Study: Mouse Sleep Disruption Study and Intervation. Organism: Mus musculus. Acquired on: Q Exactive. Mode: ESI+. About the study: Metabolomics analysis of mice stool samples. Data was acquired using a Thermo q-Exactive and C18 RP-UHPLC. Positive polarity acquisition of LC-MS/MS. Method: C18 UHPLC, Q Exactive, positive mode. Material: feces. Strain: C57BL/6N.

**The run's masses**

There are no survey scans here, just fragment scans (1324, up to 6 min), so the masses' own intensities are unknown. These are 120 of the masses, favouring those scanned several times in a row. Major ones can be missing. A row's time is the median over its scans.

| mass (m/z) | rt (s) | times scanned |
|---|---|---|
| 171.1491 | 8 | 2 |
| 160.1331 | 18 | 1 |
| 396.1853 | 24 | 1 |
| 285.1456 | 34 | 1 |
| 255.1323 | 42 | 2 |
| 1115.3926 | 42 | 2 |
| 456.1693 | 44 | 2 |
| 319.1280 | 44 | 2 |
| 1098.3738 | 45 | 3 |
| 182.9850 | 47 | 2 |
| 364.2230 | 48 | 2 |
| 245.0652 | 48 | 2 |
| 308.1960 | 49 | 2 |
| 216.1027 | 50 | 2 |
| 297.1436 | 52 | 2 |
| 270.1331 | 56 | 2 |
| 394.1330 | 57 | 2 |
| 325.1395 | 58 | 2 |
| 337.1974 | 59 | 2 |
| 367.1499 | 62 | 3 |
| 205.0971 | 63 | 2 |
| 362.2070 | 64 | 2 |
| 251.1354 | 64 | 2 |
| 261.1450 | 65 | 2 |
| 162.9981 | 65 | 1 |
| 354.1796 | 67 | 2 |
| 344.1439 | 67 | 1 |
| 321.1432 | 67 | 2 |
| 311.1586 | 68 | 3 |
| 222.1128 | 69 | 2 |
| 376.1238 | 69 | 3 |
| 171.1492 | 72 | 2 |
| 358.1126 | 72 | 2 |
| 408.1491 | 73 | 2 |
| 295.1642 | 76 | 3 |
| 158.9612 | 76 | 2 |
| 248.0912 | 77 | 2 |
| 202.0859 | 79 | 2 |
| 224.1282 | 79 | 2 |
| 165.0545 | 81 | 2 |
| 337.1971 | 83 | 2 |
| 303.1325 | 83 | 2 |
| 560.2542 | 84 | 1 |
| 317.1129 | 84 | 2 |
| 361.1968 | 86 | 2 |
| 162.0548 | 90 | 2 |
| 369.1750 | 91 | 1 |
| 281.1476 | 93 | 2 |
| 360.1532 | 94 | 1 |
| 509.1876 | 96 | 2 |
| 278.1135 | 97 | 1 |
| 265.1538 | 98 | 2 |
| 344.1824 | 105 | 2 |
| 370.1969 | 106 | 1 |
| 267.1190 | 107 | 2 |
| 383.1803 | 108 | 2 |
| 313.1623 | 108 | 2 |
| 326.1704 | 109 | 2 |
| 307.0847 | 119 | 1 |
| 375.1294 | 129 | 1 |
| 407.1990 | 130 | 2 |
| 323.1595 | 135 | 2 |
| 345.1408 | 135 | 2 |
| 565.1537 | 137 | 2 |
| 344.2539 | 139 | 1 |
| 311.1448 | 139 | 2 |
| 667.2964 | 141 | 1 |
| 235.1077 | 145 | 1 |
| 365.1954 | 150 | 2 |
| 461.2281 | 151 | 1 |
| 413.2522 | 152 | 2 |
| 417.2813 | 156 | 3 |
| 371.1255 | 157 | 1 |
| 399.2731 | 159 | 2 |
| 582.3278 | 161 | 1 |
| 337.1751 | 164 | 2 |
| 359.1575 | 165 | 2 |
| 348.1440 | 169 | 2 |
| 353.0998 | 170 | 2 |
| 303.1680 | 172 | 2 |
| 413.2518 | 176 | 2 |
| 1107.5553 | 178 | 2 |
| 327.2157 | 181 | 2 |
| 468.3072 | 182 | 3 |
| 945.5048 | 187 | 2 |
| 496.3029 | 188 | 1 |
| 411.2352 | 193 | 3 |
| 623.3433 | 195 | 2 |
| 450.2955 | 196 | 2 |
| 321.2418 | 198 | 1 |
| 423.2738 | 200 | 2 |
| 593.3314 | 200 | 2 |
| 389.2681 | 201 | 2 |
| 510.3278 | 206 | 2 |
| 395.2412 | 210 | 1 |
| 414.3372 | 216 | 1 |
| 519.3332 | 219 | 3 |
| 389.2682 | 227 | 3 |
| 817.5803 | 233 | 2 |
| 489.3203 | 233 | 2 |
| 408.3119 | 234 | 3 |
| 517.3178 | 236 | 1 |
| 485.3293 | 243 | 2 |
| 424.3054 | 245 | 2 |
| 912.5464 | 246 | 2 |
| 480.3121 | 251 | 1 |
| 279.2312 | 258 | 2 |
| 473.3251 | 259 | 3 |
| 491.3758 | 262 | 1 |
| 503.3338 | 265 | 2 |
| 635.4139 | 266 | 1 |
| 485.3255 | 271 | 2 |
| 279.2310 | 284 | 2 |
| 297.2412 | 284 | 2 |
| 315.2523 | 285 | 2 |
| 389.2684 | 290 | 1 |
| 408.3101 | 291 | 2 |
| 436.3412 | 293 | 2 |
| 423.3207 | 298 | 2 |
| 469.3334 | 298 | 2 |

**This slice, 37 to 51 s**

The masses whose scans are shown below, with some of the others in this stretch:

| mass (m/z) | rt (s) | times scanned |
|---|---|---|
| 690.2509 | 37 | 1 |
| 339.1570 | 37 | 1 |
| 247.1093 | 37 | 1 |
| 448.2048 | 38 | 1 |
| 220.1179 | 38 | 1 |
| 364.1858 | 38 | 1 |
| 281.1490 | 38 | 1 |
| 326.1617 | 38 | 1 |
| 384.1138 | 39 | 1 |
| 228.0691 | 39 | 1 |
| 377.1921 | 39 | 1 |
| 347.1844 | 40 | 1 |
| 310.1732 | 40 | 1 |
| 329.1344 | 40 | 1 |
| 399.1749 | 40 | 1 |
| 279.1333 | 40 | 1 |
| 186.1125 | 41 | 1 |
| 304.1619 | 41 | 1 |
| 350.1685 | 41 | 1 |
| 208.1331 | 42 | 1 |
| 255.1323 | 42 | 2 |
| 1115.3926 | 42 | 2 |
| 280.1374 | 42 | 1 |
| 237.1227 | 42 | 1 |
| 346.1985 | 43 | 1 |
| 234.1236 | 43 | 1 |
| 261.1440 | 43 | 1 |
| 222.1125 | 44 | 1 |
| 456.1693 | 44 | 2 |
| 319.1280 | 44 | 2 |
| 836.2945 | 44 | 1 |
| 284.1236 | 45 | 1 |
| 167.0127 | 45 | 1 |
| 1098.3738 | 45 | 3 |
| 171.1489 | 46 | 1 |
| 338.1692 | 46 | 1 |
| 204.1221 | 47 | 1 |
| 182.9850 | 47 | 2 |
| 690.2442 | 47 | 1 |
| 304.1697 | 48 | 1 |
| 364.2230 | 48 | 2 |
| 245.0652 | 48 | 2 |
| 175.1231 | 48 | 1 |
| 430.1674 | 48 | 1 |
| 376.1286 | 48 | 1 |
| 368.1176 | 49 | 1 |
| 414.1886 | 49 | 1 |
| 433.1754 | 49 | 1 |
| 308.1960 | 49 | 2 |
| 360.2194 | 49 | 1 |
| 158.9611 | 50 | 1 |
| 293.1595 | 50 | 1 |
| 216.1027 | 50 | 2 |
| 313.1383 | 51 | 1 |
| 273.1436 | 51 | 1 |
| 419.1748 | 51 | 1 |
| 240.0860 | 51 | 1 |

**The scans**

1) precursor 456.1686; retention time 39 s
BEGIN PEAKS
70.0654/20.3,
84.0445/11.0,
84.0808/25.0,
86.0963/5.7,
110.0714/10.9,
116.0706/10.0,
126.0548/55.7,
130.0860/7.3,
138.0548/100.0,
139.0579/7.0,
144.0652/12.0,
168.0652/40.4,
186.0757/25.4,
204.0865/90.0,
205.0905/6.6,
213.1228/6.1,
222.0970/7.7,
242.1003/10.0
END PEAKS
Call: The ion is C17H30NO13+.
Fragment ions:
242.1003 = C11H16NO5+
222.0970 = C8H16NO6+
204.0865 = C8H14NO5+
186.0757 = C8H12NO4+
168.0652 = C8H10NO3+
144.0652 = C6H10NO3+
138.0548 = C7H8NO2+
130.0860 = C6H12NO2+
126.0548 = C6H8NO2+
116.0706 = C5H10NO2+
86.0963 = C5H12N+
84.0808 = C5H10N+
84.0445 = C4H6NO+
70.0654 = C4H8N+

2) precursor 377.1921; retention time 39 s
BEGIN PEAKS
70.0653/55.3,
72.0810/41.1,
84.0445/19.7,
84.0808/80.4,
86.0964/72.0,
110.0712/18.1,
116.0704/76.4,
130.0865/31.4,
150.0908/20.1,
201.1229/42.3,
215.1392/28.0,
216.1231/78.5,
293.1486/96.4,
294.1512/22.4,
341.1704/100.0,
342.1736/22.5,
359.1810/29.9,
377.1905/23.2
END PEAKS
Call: Likely formula C16H28N2O8 ([M+H]+, ion C16H29N2O8+).
Ranked candidates for C16H28N2O8 [M+H]+:
0.09 CC(C)C(NCC(=O)C(O)C(O)C(O)CO)C(=O)N1CCCC1C(=O)O (in silico)
0.05 CC(C)C(NCC1(O)OC(CO)C(O)C1O)C(=O)N1CCCC1C(=O)O (in silico)
0.86 not listed
Fragment ions:
377.1905 = precursor
359.1810 = C16H27N2O7+
341.1704 = C16H25N2O6+
293.1486 = C15H21N2O4+
216.1231 = C10H18NO4+
215.1392 = C10H19N2O3+
201.1229 = C9H17N2O3+
150.0908 = C9H12NO+
130.0865 = C6H12NO2+
116.0704 = C5H10NO2+
86.0964 = C5H12N+
84.0808 = C5H10N+
84.0445 = C4H6NO+
72.0810 = C4H10N+
70.0653 = C4H8N+

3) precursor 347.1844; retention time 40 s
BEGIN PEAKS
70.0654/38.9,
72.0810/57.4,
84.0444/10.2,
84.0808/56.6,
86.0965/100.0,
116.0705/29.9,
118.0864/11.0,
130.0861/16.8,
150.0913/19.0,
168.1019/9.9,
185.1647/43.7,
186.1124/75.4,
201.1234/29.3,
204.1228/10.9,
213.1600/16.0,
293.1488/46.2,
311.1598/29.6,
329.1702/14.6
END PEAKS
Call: By mass alone: 118.0864 C5H12NO2+, 116.0705 C5H10NO2+, 86.0965 C5H12N+, 84.0808 C5H10N+, 84.0444 C4H6NO+, 72.0810 C4H10N+, 70.0654 C4H8N+. Commonly read as 86.0965 (leucine or isoleucine immonium), 84.0808 (lysine or pipecolate immonium), 70.0654 (proline immonium), though other structures fit. Formula: undetermined. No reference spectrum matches.

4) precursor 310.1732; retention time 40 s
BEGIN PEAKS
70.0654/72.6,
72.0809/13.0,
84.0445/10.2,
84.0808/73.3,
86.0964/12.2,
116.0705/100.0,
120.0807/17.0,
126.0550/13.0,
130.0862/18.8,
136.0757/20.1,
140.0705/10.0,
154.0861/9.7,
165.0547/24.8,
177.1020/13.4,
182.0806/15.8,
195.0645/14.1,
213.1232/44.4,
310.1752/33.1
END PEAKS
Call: Tentatively Pro-Pro-Pro, O=C(O)C1CCCN1C(=O)C1CCCN1C(=O)C1CCCN1 or a related isomer (C15H23N3O4, [M+H]+).
Fragment ions:
310.1752 = precursor
213.1232 = C10H17N2O3+
195.0645 = C10H11O4+
182.0806 = C9H12NO3+
177.1020 = C10H13N2O+
165.0547 = C9H9O3+
154.0861 = C8H12NO2+
140.0705 = C7H10NO2+
136.0757 = C8H10NO+
130.0862 = C6H12NO2+
126.0550 = C6H8NO2+
120.0807 = C8H10N+
116.0705 = C5H10NO2+
86.0964 = C5H12N+
84.0808 = C5H10N+
84.0445 = C4H6NO+
72.0809 = C4H10N+
70.0654 = C4H8N+

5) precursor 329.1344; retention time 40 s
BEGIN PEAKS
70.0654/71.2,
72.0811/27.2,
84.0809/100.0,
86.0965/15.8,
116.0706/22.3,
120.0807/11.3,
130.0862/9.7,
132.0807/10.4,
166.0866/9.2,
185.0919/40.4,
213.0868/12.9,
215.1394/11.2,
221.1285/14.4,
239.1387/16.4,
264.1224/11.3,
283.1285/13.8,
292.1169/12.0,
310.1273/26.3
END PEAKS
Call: Neutral losses: CH2O2 to 283.1285. Candidate ion formulas, none certain: C14H21N2O7+, score 0.68. Top candidate: [M+H]+ of C14H20N2O7. Under C14H21N2O7+: assigned ions: 283.1285 C13H19N2O5+, 239.1387 C12H19N2O3+, 221.1285 C12H17N2O2+, 215.1394 C10H19N2O3+, 213.0868 C9H13N2O4+, 185.0919 C8H13N2O3+, 166.0866 C9H12NO2+, 132.0807 C9H10N+, 130.0862 C6H12NO2+, 120.0807 C8H10N+, 116.0706 C5H10NO2+, 86.0965 C5H12N+, 84.0809 C5H10N+, 72.0811 C4H10N+, 70.0654 C4H8N+. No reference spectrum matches.

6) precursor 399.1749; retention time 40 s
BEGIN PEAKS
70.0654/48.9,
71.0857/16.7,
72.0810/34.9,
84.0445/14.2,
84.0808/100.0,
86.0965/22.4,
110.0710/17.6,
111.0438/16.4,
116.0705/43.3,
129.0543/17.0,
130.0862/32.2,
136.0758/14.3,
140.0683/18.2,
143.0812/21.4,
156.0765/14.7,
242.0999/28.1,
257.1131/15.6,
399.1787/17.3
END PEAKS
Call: Appears at about the same time as scan 2, and together they fit one molecule, C16H28N2O8, as [M+H]+ there and [M+Na]+ here. From this scan alone: By mass alone: 143.0812 C6H11N2O2+, 116.0705 C5H10NO2+, 86.0965 C5H12N+, 84.0808 C5H10N+, 84.0445 C4H6NO+, 72.0810 C4H10N+, 71.0857 C5H11+, 70.0654 C4H8N+. Commonly read as 86.0965 (leucine or isoleucine immonium), 84.0808 (lysine or pipecolate immonium), 70.0654 (proline immonium), though other structures fit. Formula: undetermined. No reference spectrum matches.

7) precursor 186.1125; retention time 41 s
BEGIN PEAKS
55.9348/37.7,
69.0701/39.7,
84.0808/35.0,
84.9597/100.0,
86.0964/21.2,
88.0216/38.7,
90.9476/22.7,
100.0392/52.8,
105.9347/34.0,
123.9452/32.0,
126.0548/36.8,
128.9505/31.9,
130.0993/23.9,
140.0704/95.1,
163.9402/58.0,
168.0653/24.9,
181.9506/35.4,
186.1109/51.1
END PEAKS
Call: Best ion formula, uncertain: C9H16NO3+. Possibly formed in the source. Some main peaks are unassigned, so the spectrum may be mixed.

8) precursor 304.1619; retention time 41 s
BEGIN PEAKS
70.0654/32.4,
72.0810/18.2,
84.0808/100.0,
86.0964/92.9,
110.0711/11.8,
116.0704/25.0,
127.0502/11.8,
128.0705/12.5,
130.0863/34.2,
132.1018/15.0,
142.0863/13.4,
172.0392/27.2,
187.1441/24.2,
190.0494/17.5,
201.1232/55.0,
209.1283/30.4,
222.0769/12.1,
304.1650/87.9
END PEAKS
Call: By mass alone: 116.0704 C5H10NO2+, 86.0964 C5H12N+, 84.0808 C5H10N+, 72.0810 C4H10N+, 70.0654 C4H8N+. Commonly read as 86.0964 (leucine or isoleucine immonium), 84.0808 (lysine or pipecolate immonium), 70.0654 (proline immonium), though other structures fit. Formula: undetermined. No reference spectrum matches.

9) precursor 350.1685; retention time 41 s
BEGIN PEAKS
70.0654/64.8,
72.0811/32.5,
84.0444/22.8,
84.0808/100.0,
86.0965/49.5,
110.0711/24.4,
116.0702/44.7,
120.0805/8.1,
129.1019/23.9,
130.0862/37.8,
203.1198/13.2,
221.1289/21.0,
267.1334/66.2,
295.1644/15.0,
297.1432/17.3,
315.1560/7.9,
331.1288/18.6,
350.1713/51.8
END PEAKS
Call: Likely formula C17H23N3O5 ([M+H]+, ion C17H24N3O5+).
Fragment ions:
350.1713 = precursor
297.1432 = C14H21N2O5+
295.1644 = C15H23N2O4+
267.1334 = C13H19N2O4+
221.1289 = C12H17N2O2+
130.0862 = C6H12NO2+
129.1019 = C6H13N2O+
120.0805 = C8H10N+
116.0702 = C5H10NO2+
110.0711 = C5H8N3+
86.0965 = C5H12N+
84.0808 = C5H10N+
84.0444 = C4H6NO+
72.0811 = C4H10N+
70.0654 = C4H8N+

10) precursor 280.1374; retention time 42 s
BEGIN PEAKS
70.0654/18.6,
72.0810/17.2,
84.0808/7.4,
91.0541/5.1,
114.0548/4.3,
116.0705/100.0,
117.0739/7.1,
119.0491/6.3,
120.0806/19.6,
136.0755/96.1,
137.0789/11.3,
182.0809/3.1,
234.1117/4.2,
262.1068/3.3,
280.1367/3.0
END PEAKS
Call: Tentatively tyrosyl-proline, NC(Cc1ccc(O)cc1)C(=O)N1CCCC1C(=O)O or a related isomer (C14H18N2O4, [M+H]+). Class: Carboxylic acids and derivatives. The selected precursor is its M+1 isotope peak.

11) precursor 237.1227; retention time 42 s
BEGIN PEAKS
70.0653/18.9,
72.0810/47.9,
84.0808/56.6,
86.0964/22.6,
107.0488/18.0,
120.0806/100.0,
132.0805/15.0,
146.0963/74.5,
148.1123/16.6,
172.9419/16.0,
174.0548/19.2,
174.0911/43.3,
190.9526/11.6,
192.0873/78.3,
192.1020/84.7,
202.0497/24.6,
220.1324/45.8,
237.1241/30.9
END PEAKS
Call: Likely formula C12H16N2O3 ([M+H]+, ion C12H17N2O3+).
Fragment ions:
237.1241 = precursor
192.1020 = C11H14NO2+
174.0911 = C11H12NO+
174.0548 = C10H8NO2+
148.1123 = C10H14N+
146.0963 = C10H12N+
132.0805 = C9H10N+
120.0806 = C8H10N+
107.0488 = C7H7O+
86.0964 = C5H12N+
84.0808 = C5H10N+
72.0810 = C4H10N+
70.0653 = C4H8N+

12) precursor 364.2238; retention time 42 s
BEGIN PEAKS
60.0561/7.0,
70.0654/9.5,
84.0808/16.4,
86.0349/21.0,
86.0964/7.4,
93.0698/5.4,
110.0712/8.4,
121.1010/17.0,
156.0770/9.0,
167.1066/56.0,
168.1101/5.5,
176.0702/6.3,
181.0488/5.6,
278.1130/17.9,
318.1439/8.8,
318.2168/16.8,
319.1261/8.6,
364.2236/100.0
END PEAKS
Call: Best ion formula, uncertain: C19H30N3O4+. This spectrum alone may not be enough to confirm it.
Fragment ions:
364.2236 = precursor
318.2168 = C18H28N3O2+
278.1130 = C13H16N3O4+
181.0488 = C9H9O4+
176.0702 = C10H10NO2+
167.1066 = C10H15O2+
156.0770 = C6H10N3O2+
121.1010 = C9H13+
110.0712 = C5H8N3+
93.0698 = C7H9+
86.0964 = C5H12N+
84.0808 = C5H10N+
70.0654 = C4H8N+

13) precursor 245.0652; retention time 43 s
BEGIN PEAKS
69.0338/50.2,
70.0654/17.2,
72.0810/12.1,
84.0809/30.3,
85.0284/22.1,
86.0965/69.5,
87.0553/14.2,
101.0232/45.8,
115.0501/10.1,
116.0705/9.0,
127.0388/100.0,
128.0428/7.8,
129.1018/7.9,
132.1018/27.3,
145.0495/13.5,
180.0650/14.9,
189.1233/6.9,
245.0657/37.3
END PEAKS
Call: Neutral losses: C6H8O6 to 69.0338. By mass alone: 101.0232 C4H5O3+, 87.0553 C3H7N2O+, 85.0284 C4H5O2+, 70.0654 C4H8N+. Commonly read as 70.0654 (proline immonium), though other structures fit. Formula: undetermined. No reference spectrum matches.

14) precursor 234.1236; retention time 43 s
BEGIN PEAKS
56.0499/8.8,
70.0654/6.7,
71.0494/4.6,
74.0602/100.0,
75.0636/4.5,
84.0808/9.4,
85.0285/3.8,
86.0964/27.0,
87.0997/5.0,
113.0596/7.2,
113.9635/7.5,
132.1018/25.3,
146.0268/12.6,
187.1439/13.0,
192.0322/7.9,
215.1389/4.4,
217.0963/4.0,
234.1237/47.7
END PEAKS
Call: Best ion formula, uncertain: C12H16N3O2+. This spectrum alone may not be enough to confirm it.
Fragment ions:
234.1237 = precursor
113.0596 = C6H9O2+
86.0964 = C5H12N+
84.0808 = C5H10N+
74.0602 = C3H8NO+
71.0494 = C4H7O+
70.0654 = C4H8N+
56.0499 = C3H6N+

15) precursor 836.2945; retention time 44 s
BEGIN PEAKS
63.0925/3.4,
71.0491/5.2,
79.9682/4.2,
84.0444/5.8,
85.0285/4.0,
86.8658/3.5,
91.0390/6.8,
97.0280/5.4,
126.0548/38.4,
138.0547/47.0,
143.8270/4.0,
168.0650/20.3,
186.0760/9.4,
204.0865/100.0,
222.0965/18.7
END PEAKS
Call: The ion is C32H54NO24+.
Fragment ions:
222.0965 = C8H16NO6+
204.0865 = C8H14NO5+
186.0760 = C8H12NO4+
168.0650 = C8H10NO3+
138.0547 = C7H8NO2+
126.0548 = C6H8NO2+
97.0280 = C5H5O2+
91.0390 = C3H7O3+
85.0285 = C4H5O2+
84.0444 = C4H6NO+
71.0491 = C4H7O+

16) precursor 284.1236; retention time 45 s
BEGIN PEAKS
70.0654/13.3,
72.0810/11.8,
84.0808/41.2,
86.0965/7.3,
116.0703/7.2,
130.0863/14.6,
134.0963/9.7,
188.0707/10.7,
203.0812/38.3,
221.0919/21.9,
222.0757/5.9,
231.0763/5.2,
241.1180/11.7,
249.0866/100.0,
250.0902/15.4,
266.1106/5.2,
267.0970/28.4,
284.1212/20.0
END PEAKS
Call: The ion is C12H18N3O5+.
Fragment ions:
284.1212 = precursor
267.0970 = C12H15N2O5+
249.0866 = C12H13N2O4+
241.1180 = C11H17N2O4+
231.0763 = C12H11N2O3+
222.0757 = C11H12NO4+
221.0919 = C11H13N2O3+
203.0812 = C11H11N2O2+
188.0707 = C11H10NO2+
134.0963 = C9H12N+
130.0863 = C6H12NO2+
116.0703 = C5H10NO2+
86.0965 = C5H12N+
84.0808 = C5H10N+
72.0810 = C4H10N+
70.0654 = C4H8N+

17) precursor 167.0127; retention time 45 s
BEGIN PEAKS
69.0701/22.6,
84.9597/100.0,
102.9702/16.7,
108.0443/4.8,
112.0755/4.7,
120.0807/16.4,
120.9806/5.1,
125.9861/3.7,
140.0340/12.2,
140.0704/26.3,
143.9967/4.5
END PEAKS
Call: Probably not a sample metabolite as such: calcium adduct ion, CaC5H7N2O2+.

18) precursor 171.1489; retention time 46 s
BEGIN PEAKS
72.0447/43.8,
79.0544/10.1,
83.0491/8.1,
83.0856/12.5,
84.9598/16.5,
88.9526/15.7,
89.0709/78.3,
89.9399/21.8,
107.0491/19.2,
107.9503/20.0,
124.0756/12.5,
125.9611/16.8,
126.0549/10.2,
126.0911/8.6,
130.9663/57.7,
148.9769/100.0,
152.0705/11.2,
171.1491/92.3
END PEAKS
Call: Best ion formula, uncertain: C9H19N2O+. Some main peaks are unassigned, so the spectrum may be mixed.

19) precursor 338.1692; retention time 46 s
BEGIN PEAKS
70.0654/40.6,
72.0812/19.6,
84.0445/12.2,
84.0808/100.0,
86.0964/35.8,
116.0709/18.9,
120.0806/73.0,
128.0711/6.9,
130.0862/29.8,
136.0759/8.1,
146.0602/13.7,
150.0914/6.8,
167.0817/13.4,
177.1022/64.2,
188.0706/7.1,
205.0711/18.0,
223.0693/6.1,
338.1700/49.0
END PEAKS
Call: Likely formula C16H23N3O5 ([M+H]+, ion C16H24N3O5+).
Fragment ions:
338.1700 = precursor
188.0706 = C11H10NO2+
177.1022 = C10H13N2O+
167.0817 = C8H11N2O2+
150.0914 = C9H12NO+
146.0602 = C9H8NO+
136.0759 = C8H10NO+
130.0862 = C6H12NO2+
128.0711 = C6H10NO2+
120.0806 = C8H10N+
116.0709 = C5H10NO2+
86.0964 = C5H12N+
84.0808 = C5H10N+
84.0445 = C4H6NO+
72.0812 = C4H10N+
70.0654 = C4H8N+

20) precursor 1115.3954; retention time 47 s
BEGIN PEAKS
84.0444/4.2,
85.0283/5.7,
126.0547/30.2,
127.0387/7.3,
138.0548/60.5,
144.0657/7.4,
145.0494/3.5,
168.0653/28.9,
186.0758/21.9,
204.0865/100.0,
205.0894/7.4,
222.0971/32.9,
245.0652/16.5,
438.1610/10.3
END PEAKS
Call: By mass alone: 144.0657 C6H10NO3+, 85.0283 C4H5O2+. Formula: undetermined. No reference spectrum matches.

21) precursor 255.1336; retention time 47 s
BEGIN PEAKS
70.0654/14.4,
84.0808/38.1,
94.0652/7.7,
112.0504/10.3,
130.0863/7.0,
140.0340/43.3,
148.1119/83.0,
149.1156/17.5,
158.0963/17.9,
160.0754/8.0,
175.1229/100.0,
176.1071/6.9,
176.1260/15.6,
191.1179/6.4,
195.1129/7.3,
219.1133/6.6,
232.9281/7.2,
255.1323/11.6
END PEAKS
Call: Tentatively pyrraline, NC(CCCCn1c(C=O)ccc1CO)C(=O)O or a related isomer (C12H18N2O4, [M+H]+).
Ranked candidates for C12H18N2O4 [M+H]+:
0.19 pyrraline, NC(CCCCn1c(C=O)ccc1CO)C(=O)O
0.81 not listed
Fragment ions:
255.1323 = precursor
219.1133 = C12H15N2O2+
195.1129 = C10H15N2O2+
191.1179 = C11H15N2O+
176.1071 = C11H14NO+
175.1229 = C11H15N2+
160.0754 = C10H10NO+
158.0963 = C11H12N+
148.1119 = C10H14N+
140.0340 = C6H6NO3+
130.0863 = C6H12NO2+
94.0652 = C6H8N+
84.0808 = C5H10N+
70.0654 = C4H8N+

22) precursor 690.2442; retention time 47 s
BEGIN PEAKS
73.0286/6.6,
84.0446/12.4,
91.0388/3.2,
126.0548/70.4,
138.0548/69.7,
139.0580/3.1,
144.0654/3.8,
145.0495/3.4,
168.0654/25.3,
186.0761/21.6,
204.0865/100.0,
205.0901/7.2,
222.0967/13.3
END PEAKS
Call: Best ion formula, uncertain: C26H44NO20+.
Fragment ions:
222.0967 = C8H16NO6+
204.0865 = C8H14NO5+
186.0761 = C8H12NO4+
168.0654 = C8H10NO3+
138.0548 = C7H8NO2+
126.0548 = C6H8NO2+
84.0446 = C4H6NO+
73.0286 = C3H5O2+

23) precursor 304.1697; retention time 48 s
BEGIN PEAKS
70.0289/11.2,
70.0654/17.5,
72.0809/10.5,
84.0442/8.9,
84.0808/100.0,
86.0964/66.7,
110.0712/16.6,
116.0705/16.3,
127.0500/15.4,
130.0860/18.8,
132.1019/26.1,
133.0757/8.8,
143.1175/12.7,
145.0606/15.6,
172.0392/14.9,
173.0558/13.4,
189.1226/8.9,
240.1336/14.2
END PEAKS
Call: By mass alone: 127.0500 C5H7N2O2+, 116.0705 C5H10NO2+, 86.0964 C5H12N+, 84.0808 C5H10N+, 84.0442 C4H6NO+, 72.0809 C4H10N+, 70.0654 C4H8N+, 70.0289 C3H4NO+. Commonly read as 86.0964 (leucine or isoleucine immonium), 84.0808 (lysine or pipecolate immonium), 70.0654 (proline immonium), though other structures fit. Formula: undetermined. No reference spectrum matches.

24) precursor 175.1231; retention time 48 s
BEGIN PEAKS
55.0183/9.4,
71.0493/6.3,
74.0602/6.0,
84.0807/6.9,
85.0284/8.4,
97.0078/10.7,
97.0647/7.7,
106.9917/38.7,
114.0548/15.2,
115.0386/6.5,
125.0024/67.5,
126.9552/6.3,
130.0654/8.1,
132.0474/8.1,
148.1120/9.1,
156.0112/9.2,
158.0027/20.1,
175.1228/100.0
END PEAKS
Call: Best ion formula, uncertain: C11H15N2+. This spectrum alone may not be enough to confirm it. Some main peaks are unassigned, so the spectrum may be mixed.

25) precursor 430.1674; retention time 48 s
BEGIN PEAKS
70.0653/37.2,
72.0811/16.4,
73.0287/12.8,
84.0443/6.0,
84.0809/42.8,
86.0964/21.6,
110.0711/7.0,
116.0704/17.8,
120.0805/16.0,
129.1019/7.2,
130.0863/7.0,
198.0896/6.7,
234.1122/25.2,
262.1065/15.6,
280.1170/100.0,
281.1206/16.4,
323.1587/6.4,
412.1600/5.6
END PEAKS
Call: Best ion formula, uncertain: C19H28NO10+. This scan alone may not settle the call.
Fragment ions:
412.1600 = C19H26NO9+
280.1170 = C14H18NO5+
262.1065 = C14H16NO4+
234.1122 = C13H16NO3+
130.0863 = C6H12NO2+
120.0805 = C8H10N+
116.0704 = C5H10NO2+
86.0964 = C5H12N+
84.0809 = C5H10N+
84.0443 = C4H6NO+
73.0287 = C3H5O2+
72.0811 = C4H10N+
70.0653 = C4H8N+

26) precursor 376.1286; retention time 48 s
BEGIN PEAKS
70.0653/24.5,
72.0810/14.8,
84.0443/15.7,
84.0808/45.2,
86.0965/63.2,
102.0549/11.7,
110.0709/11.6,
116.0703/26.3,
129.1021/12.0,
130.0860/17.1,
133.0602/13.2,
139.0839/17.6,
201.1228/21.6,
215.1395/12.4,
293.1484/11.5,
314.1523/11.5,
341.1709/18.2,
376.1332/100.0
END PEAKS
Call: By mass alone: 116.0703 C5H10NO2+, 102.0549 C4H8NO2+, 86.0965 C5H12N+, 84.0808 C5H10N+, 84.0443 C4H6NO+, 72.0810 C4H10N+, 70.0653 C4H8N+. Commonly read as 86.0965 (leucine or isoleucine immonium), 84.0808 (lysine or pipecolate immonium), 84.0443 (glutamate or glutamine fragment), though other structures fit. Formula: undetermined. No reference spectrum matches.

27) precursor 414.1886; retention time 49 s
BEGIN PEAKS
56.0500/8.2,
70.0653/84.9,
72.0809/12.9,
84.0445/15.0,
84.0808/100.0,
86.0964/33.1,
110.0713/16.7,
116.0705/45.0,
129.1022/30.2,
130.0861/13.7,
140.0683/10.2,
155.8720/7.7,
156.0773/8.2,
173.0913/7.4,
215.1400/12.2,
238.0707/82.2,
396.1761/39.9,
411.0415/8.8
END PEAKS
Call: By mass alone: 116.0705 C5H10NO2+, 86.0964 C5H12N+, 84.0808 C5H10N+, 84.0445 C4H6NO+, 72.0809 C4H10N+, 70.0653 C4H8N+, 56.0500 C3H6N+. Commonly read as 86.0964 (leucine or isoleucine immonium), 84.0808 (lysine or pipecolate immonium), 70.0653 (proline immonium), though other structures fit. Formula: undetermined. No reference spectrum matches.

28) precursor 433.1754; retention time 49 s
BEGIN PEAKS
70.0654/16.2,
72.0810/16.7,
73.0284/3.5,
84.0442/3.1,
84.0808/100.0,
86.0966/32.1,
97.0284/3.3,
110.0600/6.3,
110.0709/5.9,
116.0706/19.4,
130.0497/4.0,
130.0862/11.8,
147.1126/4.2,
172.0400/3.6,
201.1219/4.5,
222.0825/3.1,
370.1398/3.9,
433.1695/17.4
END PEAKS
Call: By mass alone: 116.0706 C5H10NO2+, 86.0966 C5H12N+, 84.0808 C5H10N+, 72.0810 C4H10N+, 70.0654 C4H8N+. Commonly read as 86.0966 (leucine or isoleucine immonium), 84.0808 (lysine or pipecolate immonium), 70.0654 (proline immonium), though other structures fit. Formula: undetermined. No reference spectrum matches.

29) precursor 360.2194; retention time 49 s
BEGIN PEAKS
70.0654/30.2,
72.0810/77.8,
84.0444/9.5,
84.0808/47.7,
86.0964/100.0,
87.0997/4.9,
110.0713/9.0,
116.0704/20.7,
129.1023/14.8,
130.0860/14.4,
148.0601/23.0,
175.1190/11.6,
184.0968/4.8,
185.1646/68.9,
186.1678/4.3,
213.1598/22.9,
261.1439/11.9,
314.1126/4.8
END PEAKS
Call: By mass alone: 116.0704 C5H10NO2+, 86.0964 C5H12N+, 84.0808 C5H10N+, 84.0444 C4H6NO+, 72.0810 C4H10N+, 70.0654 C4H8N+. Commonly read as 86.0964 (leucine or isoleucine immonium), 84.0808 (lysine or pipecolate immonium), 70.0654 (proline immonium), though other structures fit. Formula: undetermined. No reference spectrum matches.

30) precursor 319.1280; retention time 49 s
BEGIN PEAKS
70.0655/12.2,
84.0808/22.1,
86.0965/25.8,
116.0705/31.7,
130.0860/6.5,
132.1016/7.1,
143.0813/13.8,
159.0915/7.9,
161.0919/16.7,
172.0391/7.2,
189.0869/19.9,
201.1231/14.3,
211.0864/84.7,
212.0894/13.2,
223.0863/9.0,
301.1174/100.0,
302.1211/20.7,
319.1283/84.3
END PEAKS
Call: Reads as metal adduct ion.

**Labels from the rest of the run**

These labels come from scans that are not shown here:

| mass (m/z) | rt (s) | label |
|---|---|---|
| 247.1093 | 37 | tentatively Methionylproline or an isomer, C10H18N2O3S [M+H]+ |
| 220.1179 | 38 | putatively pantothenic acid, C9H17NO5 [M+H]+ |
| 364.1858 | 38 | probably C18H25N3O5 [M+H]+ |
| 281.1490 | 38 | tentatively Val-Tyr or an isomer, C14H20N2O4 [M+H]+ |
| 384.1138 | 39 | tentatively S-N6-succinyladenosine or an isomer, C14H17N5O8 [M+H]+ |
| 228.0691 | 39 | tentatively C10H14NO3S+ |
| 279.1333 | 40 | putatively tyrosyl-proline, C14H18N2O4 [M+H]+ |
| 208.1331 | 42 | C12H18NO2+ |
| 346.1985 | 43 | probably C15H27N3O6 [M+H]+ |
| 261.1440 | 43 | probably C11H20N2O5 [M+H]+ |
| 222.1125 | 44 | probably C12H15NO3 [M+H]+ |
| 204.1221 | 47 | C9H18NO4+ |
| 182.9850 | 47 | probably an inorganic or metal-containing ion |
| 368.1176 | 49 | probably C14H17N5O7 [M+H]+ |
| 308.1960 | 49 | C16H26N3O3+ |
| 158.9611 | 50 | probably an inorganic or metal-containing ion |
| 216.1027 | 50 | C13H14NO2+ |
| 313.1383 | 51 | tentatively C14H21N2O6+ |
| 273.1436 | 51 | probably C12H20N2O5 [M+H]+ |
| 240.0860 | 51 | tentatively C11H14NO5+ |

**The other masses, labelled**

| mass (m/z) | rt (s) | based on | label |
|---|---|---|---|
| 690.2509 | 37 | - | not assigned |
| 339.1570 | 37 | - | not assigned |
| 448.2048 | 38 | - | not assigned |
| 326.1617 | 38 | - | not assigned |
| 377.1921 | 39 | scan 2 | probably C16H28N2O8 [M+H]+ |
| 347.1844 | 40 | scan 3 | not assigned |
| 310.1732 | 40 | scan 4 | tentatively Pro-Pro-Pro or an isomer, C15H23N3O4 [M+H]+ |
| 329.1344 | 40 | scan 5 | not assigned |
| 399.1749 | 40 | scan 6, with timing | probably [M+Na]+ of the molecule that gives 377.1921 (C16H28N2O8) |
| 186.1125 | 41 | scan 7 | tentatively C9H16NO3+ (the spectrum may be mixed) |
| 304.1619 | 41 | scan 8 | not assigned |
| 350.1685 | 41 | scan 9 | probably C17H23N3O5 [M+H]+ |
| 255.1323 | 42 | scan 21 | tentatively pyrraline or an isomer, C12H18N2O4 [M+H]+ |
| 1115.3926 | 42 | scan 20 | not assigned |
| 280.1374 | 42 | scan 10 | perhaps an isotope peak of C14H19N2O4+ |
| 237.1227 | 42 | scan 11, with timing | probably [M+H-H2O]+ of the molecule that gives 255.1323 (tentatively pyrraline or an isomer) |
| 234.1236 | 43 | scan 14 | tentatively C12H16N3O2+ |
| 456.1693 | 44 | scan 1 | C17H30NO13+ |
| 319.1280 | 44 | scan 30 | probably a metal adduct ion |
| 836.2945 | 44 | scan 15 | C32H54NO24+ |
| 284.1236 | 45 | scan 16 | C12H18N3O5+ |
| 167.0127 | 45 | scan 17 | probably a calcium adduct ion |
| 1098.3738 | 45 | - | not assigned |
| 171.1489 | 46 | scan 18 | tentatively C9H19N2O+ (the spectrum may be mixed) |
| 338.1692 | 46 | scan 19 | probably C16H23N3O5 [M+H]+ |
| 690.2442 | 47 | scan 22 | tentatively C26H44NO20+ |
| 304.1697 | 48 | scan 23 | not assigned |
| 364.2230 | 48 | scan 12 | tentatively C19H30N3O4+ |
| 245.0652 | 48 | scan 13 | not assigned |
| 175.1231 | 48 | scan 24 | tentatively C11H15N2+ (the spectrum may be mixed) |
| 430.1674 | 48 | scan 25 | tentatively C19H28NO10+ |
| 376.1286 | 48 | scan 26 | not assigned |
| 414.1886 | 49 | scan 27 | not assigned |
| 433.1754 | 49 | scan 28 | not assigned |
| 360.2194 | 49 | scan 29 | not assigned |
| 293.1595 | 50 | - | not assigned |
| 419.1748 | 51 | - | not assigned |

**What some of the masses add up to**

- At 39 s, 2 masses probably come from one molecule, C16H28N2O8: 377.1921 [M+H]+ and 399.1749 [M+Na]+.
- At 42 s, 2 masses probably come from one molecule, tentatively pyrraline or an isomer (C12H18N2O4): 255.1323 [M+H]+ and 237.1227 [M+H-H2O]+.